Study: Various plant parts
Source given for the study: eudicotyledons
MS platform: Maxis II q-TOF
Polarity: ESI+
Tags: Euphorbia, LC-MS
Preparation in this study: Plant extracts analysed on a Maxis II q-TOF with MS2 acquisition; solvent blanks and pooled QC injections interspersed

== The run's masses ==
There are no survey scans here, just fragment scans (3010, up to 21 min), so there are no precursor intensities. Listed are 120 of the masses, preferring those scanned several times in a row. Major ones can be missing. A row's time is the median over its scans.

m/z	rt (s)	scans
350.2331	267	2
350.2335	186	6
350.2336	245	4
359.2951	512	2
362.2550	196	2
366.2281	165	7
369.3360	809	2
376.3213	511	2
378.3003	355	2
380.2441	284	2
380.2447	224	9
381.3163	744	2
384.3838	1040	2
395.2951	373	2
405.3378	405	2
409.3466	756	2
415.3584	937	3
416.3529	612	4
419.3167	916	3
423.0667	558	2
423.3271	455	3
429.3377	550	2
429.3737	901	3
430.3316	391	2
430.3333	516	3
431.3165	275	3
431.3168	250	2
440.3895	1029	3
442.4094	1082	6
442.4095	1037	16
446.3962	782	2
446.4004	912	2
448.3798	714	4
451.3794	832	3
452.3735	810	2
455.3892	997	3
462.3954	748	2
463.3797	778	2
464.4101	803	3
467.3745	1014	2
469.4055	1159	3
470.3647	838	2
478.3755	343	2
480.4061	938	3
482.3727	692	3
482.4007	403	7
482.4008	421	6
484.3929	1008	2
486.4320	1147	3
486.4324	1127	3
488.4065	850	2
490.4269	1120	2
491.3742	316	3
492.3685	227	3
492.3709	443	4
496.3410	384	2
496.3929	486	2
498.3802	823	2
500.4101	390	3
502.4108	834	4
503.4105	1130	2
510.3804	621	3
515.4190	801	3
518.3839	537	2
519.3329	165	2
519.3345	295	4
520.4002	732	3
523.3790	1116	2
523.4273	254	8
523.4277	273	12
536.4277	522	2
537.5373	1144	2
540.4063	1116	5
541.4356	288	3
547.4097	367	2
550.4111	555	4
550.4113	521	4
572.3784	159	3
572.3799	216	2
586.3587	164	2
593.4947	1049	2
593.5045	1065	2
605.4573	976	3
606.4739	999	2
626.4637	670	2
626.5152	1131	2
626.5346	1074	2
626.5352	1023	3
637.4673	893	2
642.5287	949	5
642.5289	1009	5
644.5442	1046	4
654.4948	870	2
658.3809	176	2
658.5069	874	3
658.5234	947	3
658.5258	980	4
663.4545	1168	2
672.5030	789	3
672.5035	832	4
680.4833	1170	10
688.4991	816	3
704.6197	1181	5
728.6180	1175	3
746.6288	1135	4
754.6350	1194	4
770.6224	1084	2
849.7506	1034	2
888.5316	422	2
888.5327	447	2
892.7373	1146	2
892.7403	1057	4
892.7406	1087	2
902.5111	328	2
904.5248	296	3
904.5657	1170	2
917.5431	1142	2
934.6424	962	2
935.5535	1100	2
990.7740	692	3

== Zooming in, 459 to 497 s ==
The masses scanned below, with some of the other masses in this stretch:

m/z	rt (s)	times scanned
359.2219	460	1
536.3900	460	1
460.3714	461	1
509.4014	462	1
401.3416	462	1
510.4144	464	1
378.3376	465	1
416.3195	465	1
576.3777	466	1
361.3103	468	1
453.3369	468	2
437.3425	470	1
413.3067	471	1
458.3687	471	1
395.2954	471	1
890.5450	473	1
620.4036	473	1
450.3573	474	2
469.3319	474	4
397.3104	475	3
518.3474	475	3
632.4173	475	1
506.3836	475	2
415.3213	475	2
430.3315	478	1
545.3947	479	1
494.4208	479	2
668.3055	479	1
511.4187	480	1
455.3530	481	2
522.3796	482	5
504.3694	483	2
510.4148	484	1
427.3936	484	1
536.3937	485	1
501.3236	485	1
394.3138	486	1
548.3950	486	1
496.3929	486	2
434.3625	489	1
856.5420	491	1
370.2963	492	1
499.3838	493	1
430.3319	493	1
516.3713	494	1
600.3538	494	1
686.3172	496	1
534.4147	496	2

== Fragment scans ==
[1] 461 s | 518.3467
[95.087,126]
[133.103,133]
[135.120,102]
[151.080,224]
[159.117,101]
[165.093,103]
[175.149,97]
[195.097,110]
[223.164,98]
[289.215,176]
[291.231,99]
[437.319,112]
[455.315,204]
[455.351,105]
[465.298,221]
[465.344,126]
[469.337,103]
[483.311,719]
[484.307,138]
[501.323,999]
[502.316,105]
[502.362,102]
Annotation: Ion formula C30H48NO6+; adduct and structure open. Confidence 0.93.
Annotated peaks: 159.117 C12H15+; 289.215 C19H29O2+; 291.231 C19H31O2+; 455.315 C29H43O4+ (loss of CH5NO2); 465.298 C30H41O4+ (loss of 2 H2O + NH3); 465.344 C27H47NO5+•; 483.311 C30H43O5+ (loss of H2O + NH3); 484.307 C29H42NO5+; 501.323 C30H45O6+ (loss of NH3); 502.316 C29H44NO6+ (loss of CH4)
Structure candidates for C30H44O6 [M+NH4]+, most likely first: 18% Ganolucidic acid A, CC(CC(=O)CC(C)C1CC(O)C2(C)C3=C(C(=O)CC12C)C1(C)CCC(=O)C(C)(C)C1CC3)C(=O)O; 82% none of these

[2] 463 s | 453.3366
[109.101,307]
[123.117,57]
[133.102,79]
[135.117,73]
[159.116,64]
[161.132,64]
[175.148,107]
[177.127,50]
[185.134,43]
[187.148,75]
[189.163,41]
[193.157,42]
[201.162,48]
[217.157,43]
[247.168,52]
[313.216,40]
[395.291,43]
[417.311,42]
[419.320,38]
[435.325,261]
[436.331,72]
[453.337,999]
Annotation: Ion formula C30H45O3+; adduct and structure open. Confidence 1.00.
Annotated peaks: 109.101 C8H13+; 159.116 C12H15+; 177.127 C12H17O+; 187.148 C14H19+; 313.216 C21H29O2+; 435.325 C30H43O2+ (loss of H2O); 453.337 precursor

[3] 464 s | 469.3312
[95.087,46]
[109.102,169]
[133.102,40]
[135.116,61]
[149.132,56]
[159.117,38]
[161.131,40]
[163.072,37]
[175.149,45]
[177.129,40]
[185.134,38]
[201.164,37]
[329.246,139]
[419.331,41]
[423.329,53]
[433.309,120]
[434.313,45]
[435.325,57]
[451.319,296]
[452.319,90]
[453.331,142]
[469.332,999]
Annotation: Ion formula C30H45O4+; adduct and structure open. Confidence 0.97.
Annotated peaks: 109.102 C8H13+; 159.117 C12H15+; 201.164 C15H21+; 329.246 C22H33O2+; 433.309 C30H41O2+ (loss of 2 H2O); 451.319 C30H43O3+ (loss of H2O); 469.332 precursor

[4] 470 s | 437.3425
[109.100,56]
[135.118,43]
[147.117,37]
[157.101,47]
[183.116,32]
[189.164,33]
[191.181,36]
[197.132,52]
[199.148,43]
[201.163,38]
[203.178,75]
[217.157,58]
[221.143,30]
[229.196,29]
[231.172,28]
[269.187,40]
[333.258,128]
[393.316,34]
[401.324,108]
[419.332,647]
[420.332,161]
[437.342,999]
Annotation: Tentative composition C30H45O2+. Confidence 0.80.
Annotated peaks: 109.100 C8H13+; 157.101 C12H13+; 189.164 C14H21+; 197.132 C15H17+; 199.148 C15H19+; 201.163 C15H21+; 203.178 C15H23+; 229.196 C17H25+; 333.258 C25H33+; 393.316 C28H41O+ (loss of C2H4O); 419.332 C30H43O+ (loss of H2O); 437.342 precursor

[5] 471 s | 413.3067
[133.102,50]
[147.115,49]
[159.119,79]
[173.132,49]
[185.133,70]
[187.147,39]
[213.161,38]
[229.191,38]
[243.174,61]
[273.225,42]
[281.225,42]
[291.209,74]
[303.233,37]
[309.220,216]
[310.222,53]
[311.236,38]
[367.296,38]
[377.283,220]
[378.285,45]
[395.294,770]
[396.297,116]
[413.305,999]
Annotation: Ion formula C27H41O3+; adduct and structure open. Confidence 0.98.
Annotated peaks: 173.132 C13H17+; 185.133 C14H17+; 243.174 C17H23O+; 303.233 C20H31O2+; 309.220 C22H29O+; 311.236 C22H31O+; 377.283 C27H37O+ (loss of 2 H2O); 395.294 C27H39O2+ (loss of H2O); 413.305 precursor

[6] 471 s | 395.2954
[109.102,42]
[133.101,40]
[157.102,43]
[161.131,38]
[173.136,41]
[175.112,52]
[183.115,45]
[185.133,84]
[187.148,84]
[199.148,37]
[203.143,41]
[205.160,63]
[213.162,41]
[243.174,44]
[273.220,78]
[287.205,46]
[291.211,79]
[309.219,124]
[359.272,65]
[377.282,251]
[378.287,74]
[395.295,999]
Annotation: Ion formula C27H39O2+; adduct and structure open. This ion alone may not settle the call. Confidence 0.95.
Annotated peaks: 109.102 C8H13+; 175.112 C12H15O+; 185.133 C14H17+; 187.148 C14H19+; 199.148 C15H19+; 203.143 C14H19O+; 205.160 C14H21O+; 243.174 C17H23O+; 273.220 C19H29O+; 291.211 C22H27+; 359.272 C27H35+ (loss of 2 H2O); 377.282 C27H37O+ (loss of H2O); 395.295 precursor

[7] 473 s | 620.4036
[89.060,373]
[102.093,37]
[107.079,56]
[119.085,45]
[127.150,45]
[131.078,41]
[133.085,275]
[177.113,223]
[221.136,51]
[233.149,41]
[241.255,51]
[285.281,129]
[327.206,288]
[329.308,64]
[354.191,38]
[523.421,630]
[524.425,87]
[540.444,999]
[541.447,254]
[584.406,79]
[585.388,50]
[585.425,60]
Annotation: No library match. No confident formula. Mass differences fit SO3 to 540.444. By mass alone: 89.060 C4H9O2+. Often a marker: 89.060 (polyethylene glycol unit); isomers are possible.

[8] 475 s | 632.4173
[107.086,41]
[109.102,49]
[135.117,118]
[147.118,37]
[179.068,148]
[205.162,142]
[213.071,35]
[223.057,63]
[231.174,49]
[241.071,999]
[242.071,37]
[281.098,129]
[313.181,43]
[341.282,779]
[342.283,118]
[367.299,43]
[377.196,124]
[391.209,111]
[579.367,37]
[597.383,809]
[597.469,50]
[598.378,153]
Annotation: Tentative composition C36H58NO8+. Confidence 0.77.
Annotated peaks: 107.086 C8H11+; 109.102 C8H13+; 231.174 C16H23O+; 241.071 C11H13O6+; 313.181 C20H25O3+; 341.282 C24H37O+; 367.299 C26H39O+; 377.196 C21H29O6+

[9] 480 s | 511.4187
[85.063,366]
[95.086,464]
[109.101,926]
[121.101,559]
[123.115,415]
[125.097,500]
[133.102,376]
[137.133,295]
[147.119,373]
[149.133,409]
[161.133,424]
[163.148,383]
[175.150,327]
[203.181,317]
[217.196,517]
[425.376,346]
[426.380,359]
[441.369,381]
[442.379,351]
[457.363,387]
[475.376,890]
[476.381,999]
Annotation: Tentative composition C30H56NO5+. What was isolated is the M+1 isotope of that ion. Confidence 0.77.

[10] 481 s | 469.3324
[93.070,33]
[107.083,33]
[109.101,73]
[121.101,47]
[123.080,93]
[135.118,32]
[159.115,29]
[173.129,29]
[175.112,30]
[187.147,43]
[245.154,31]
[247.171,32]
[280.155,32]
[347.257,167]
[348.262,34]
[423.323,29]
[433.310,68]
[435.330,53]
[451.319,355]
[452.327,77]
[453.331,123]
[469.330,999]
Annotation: Ion formula C30H45O4+; adduct and structure open. Confidence 0.99.
Annotated peaks: 93.070 C7H9+; 109.101 C8H13+; 123.080 C8H11O+; 175.112 C12H15O+; 187.147 C14H19+; 245.154 C16H21O2+; 347.257 C22H35O3+; 433.310 C30H41O2+ (loss of 2 H2O); 451.319 C30H43O3+ (loss of H2O); 452.327 C30H44O3+•; 469.330 precursor

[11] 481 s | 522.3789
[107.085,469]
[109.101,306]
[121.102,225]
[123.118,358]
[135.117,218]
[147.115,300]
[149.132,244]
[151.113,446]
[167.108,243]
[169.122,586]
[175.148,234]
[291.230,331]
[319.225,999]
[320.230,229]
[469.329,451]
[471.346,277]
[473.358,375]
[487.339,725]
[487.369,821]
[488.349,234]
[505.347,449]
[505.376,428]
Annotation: Ion formula C30H52NO6+; adduct and structure open. A better scan would help confirm this. Confidence 0.95.
Annotated peaks: 107.085 C8H11+; 109.101 C8H13+; 151.113 C10H15O+; 169.122 C10H17O2+; 291.230 C19H31O2+; 319.225 C20H31O3+; 469.329 C30H45O4+ (loss of 2 H2O + NH3); 488.349 C30H48O5+•; 505.376 C30H51NO5+•

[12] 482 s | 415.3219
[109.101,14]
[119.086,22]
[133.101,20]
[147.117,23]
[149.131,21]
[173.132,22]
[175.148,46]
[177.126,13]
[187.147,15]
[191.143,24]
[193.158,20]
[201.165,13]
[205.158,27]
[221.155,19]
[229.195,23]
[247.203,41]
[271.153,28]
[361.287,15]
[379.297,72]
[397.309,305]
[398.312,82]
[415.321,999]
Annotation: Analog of 9-acetyl-17-hydroxy-10,14-dimethyl-20-oxahexacyclo[11.9.0.0<2,10>.0<4,9>.0<14, 19>.0<19,21>]docosane (CC(=O)C12CCCCC1CC1C3CC4OC45CC(O)CCC5(C)C3CCC12C); mass difference +28.0313, +C2H4. Ion C27H43O3+, neutral C27H42O3. Treat the relationship as a lead only.
Annotated peaks: 109.101 C8H13+; 119.086 C9H11+; 173.132 C13H17+; 177.126 C12H17O+; 187.147 C14H19+; 191.143 C13H19O+; 193.158 C13H21O+; 201.165 C15H21+; 205.158 C14H21O+; 221.155 C14H21O2+; 229.195 C17H25+; 361.287 C27H37+ (loss of 3 H2O); 397.309 C27H41O2+ (loss of H2O); 415.321 precursor

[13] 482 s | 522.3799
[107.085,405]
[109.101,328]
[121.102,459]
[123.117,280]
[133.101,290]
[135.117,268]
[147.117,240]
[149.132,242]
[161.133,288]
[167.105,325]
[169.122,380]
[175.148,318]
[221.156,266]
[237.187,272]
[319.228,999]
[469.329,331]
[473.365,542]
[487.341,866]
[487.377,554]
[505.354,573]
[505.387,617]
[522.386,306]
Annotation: Tentative composition C30H52NO6+. Confidence 0.57.
Annotated peaks: 107.085 C8H11+; 109.101 C8H13+; 169.122 C10H17O2+; 319.228 C20H31O3+; 469.329 C30H45O4+ (loss of 2 H2O + NH3); 487.341 C30H47O5+ (loss of H2O + NH3); 505.354 C30H49O6+ (loss of NH3)

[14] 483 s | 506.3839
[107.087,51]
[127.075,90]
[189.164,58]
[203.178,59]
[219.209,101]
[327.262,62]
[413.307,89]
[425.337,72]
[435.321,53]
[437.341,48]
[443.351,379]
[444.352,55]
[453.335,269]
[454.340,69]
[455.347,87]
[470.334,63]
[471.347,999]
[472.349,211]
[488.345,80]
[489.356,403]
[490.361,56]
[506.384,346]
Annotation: Tentative composition C30H52NO5+. Confidence 0.75.
Annotated peaks: 127.075 C7H11O2+; 189.164 C14H21+; 203.178 C15H23+; 413.307 C27H41O3+; 443.351 C29H47O3+ (loss of CH5NO2); 453.335 C30H45O3+ (loss of 2 H2O + NH3); 471.347 C30H47O4+ (loss of H2O + NH3); 489.356 C30H49O5+ (loss of NH3); 506.384 precursor

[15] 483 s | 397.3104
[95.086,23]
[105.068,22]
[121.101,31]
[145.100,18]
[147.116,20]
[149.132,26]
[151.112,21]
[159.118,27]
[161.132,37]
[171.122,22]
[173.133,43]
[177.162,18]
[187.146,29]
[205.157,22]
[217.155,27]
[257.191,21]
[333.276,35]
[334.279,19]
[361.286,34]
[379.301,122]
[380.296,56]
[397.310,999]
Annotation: Ion formula C27H41O2+; adduct and structure open. Confidence 1.00.
Annotated peaks: 95.086 C7H11+; 145.100 C11H13+; 151.112 C10H15O+; 159.118 C12H15+; 173.133 C13H17+; 257.191 C18H25O+; 379.301 C27H39O+ (loss of H2O); 397.310 precursor

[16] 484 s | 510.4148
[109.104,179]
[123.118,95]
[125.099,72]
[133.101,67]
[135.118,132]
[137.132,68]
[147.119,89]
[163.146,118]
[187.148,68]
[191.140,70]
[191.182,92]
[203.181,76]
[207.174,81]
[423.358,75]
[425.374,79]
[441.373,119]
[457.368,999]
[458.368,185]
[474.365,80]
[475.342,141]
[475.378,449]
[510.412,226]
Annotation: Tentative composition C30H56NO5+. Confidence 0.86.
Annotated peaks: 137.132 C10H17+; 187.148 C14H19+; 207.174 C14H23O+; 457.368 C30H49O3+ (loss of 2 H2O + NH3); 475.378 C30H51O4+ (loss of H2O + NH3); 510.412 precursor

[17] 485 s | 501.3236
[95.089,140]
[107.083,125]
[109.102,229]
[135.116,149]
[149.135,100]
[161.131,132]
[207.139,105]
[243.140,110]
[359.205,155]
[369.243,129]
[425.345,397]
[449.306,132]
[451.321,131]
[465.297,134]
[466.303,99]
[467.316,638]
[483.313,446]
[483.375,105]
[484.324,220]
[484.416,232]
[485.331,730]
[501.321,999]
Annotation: Tentative composition C30H45O6+. A better scan would help confirm this.

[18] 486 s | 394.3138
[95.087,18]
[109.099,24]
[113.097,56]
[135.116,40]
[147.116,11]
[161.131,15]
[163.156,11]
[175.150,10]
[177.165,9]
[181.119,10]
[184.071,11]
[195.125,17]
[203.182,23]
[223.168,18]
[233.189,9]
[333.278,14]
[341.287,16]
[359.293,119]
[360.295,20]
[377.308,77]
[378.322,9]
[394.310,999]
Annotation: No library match. No confident formula.

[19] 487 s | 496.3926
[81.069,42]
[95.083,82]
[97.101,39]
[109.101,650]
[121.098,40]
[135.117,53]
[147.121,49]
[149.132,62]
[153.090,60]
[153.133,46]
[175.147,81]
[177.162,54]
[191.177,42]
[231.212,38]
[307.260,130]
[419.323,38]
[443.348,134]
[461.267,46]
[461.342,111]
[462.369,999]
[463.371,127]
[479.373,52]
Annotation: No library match. No confident formula. By mass alone: 109.101 C8H13+.

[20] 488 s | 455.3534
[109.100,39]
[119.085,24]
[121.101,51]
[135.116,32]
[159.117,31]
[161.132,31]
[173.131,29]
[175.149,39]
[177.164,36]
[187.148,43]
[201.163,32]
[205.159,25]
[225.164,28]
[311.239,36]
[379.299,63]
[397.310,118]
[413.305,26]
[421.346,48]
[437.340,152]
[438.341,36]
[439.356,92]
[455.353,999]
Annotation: Ion formula C30H47O3+; adduct and structure open. Confidence 1.00.
Annotated peaks: 109.100 C8H13+; 119.085 C9H11+; 159.117 C12H15+; 177.164 C13H21+; 187.148 C14H19+; 201.163 C15H21+; 205.159 C14H21O+; 225.164 C17H21+; 379.299 C27H39O+ (loss of C3H8O2); 397.310 C27H41O2+ (loss of C3H6O); 413.305 C27H41O3+ (loss of C3H6); 437.340 C30H45O2+ (loss of H2O); 455.353 precursor

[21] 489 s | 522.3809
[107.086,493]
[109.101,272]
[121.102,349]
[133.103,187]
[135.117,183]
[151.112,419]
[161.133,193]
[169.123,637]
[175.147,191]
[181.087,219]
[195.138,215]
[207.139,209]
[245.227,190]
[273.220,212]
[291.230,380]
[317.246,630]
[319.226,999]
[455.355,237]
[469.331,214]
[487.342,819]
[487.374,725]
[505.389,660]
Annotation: Ion C30H52NO6+, likely [M+NH4]+ of C30H48O6; structure open. Confidence 0.94.
Annotated peaks: 107.086 C8H11+; 109.101 C8H13+; 151.112 C10H15O+; 169.123 C10H17O2+; 181.087 C10H13O3+; 195.138 C12H19O2+; 207.139 C13H19O2+; 245.227 C18H29+; 273.220 C19H29O+; 317.246 C21H33O2+; 319.226 C20H31O3+; 469.331 C30H45O4+ (loss of 2 H2O + NH3); 487.342 C30H47O5+ (loss of H2O + NH3)

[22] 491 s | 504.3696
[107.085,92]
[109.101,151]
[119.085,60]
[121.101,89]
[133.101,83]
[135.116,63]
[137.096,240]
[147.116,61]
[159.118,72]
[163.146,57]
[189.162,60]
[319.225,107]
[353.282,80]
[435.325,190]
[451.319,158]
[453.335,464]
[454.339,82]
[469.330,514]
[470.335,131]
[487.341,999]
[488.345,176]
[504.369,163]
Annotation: Ion formula C30H50NO5+; adduct and structure open. Confidence 1.00.
Annotated peaks: 107.085 C8H11+; 109.101 C8H13+; 119.085 C9H11+; 137.096 C9H13O+; 159.118 C12H15+; 319.225 C20H31O3+; 353.282 C25H37O+; 451.319 C30H43O3+ (loss of 2 H2O + NH3); 469.330 C30H45O4+ (loss of H2O + NH3); 487.341 C30H47O5+ (loss of NH3); 504.369 precursor

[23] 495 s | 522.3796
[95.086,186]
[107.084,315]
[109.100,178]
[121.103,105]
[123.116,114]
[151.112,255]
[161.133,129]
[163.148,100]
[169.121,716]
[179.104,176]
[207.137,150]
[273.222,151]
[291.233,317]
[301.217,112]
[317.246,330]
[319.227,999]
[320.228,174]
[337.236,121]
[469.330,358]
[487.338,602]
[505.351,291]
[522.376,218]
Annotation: Ion C30H52NO6+, likely [M+NH4]+ of C30H48O6; structure open. Confidence 0.96.
Annotated peaks: 95.086 C7H11+; 109.100 C8H13+; 151.112 C10H15O+; 169.121 C10H17O2+; 273.222 C19H29O+; 291.233 C19H31O2+; 301.217 C20H29O2+; 317.246 C21H33O2+; 319.227 C20H31O3+; 337.236 C20H33O4+; 469.330 C30H45O4+ (loss of 2 H2O + NH3); 505.351 C30H49O6+ (loss of NH3); 522.376 precursor

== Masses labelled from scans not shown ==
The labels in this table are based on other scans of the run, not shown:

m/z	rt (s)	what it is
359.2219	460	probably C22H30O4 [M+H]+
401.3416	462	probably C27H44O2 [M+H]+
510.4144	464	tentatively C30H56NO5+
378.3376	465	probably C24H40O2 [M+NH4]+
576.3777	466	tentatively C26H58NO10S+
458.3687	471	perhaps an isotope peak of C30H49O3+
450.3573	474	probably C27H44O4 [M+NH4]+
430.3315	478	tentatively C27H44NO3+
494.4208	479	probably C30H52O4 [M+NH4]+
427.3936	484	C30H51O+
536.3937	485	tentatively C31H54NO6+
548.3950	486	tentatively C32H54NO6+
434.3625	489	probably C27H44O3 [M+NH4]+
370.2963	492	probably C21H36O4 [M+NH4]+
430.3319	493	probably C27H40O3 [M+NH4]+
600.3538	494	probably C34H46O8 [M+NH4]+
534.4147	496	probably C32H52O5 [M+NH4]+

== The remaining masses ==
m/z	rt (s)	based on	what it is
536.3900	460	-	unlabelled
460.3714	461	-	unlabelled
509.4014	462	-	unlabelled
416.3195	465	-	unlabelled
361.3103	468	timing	probably [M+H]+ of the molecule that gives 378.3376 (C24H40O2)
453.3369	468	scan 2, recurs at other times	C30H45O3+ (perhaps background, or a peak's tail)
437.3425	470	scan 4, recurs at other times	tentatively C30H45O2+ (perhaps background, or a peak's tail)
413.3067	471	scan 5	C27H41O3+
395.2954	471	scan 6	probably C27H39O2+
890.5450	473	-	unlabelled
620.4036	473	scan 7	unlabelled
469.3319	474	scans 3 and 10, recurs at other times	C30H45O4+ (perhaps background, or a peak's tail)
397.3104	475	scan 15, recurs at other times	C27H41O2+ (perhaps background, or a peak's tail)
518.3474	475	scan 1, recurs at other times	C30H48NO6+ (perhaps background, or a peak's tail)
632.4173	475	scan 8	tentatively C36H58NO8+
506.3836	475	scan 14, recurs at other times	tentatively C30H52NO5+ (perhaps background, or a peak's tail)
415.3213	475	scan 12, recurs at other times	C27H43O3+ (perhaps background, or a peak's tail)
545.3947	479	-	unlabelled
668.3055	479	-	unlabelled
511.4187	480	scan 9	perhaps an isotope peak of C30H56NO5+
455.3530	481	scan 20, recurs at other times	C30H47O3+ (perhaps background, or a peak's tail)
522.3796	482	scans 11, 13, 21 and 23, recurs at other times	probably C30H48O6 [M+NH4]+ (perhaps background, or a peak's tail)
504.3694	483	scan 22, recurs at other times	C30H50NO5+ (perhaps background, or a peak's tail)
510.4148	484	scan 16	tentatively C30H56NO5+
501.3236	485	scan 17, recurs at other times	tentatively C30H45O6+ (perhaps background, or a peak's tail)
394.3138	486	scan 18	unlabelled
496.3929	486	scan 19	unlabelled
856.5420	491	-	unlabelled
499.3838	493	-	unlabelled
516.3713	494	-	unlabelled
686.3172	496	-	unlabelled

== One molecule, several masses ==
- At 465 s, 2 masses probably come from one molecule, C24H40O2: 378.3376 [M+NH4]+ and 361.3103 [M+H]+.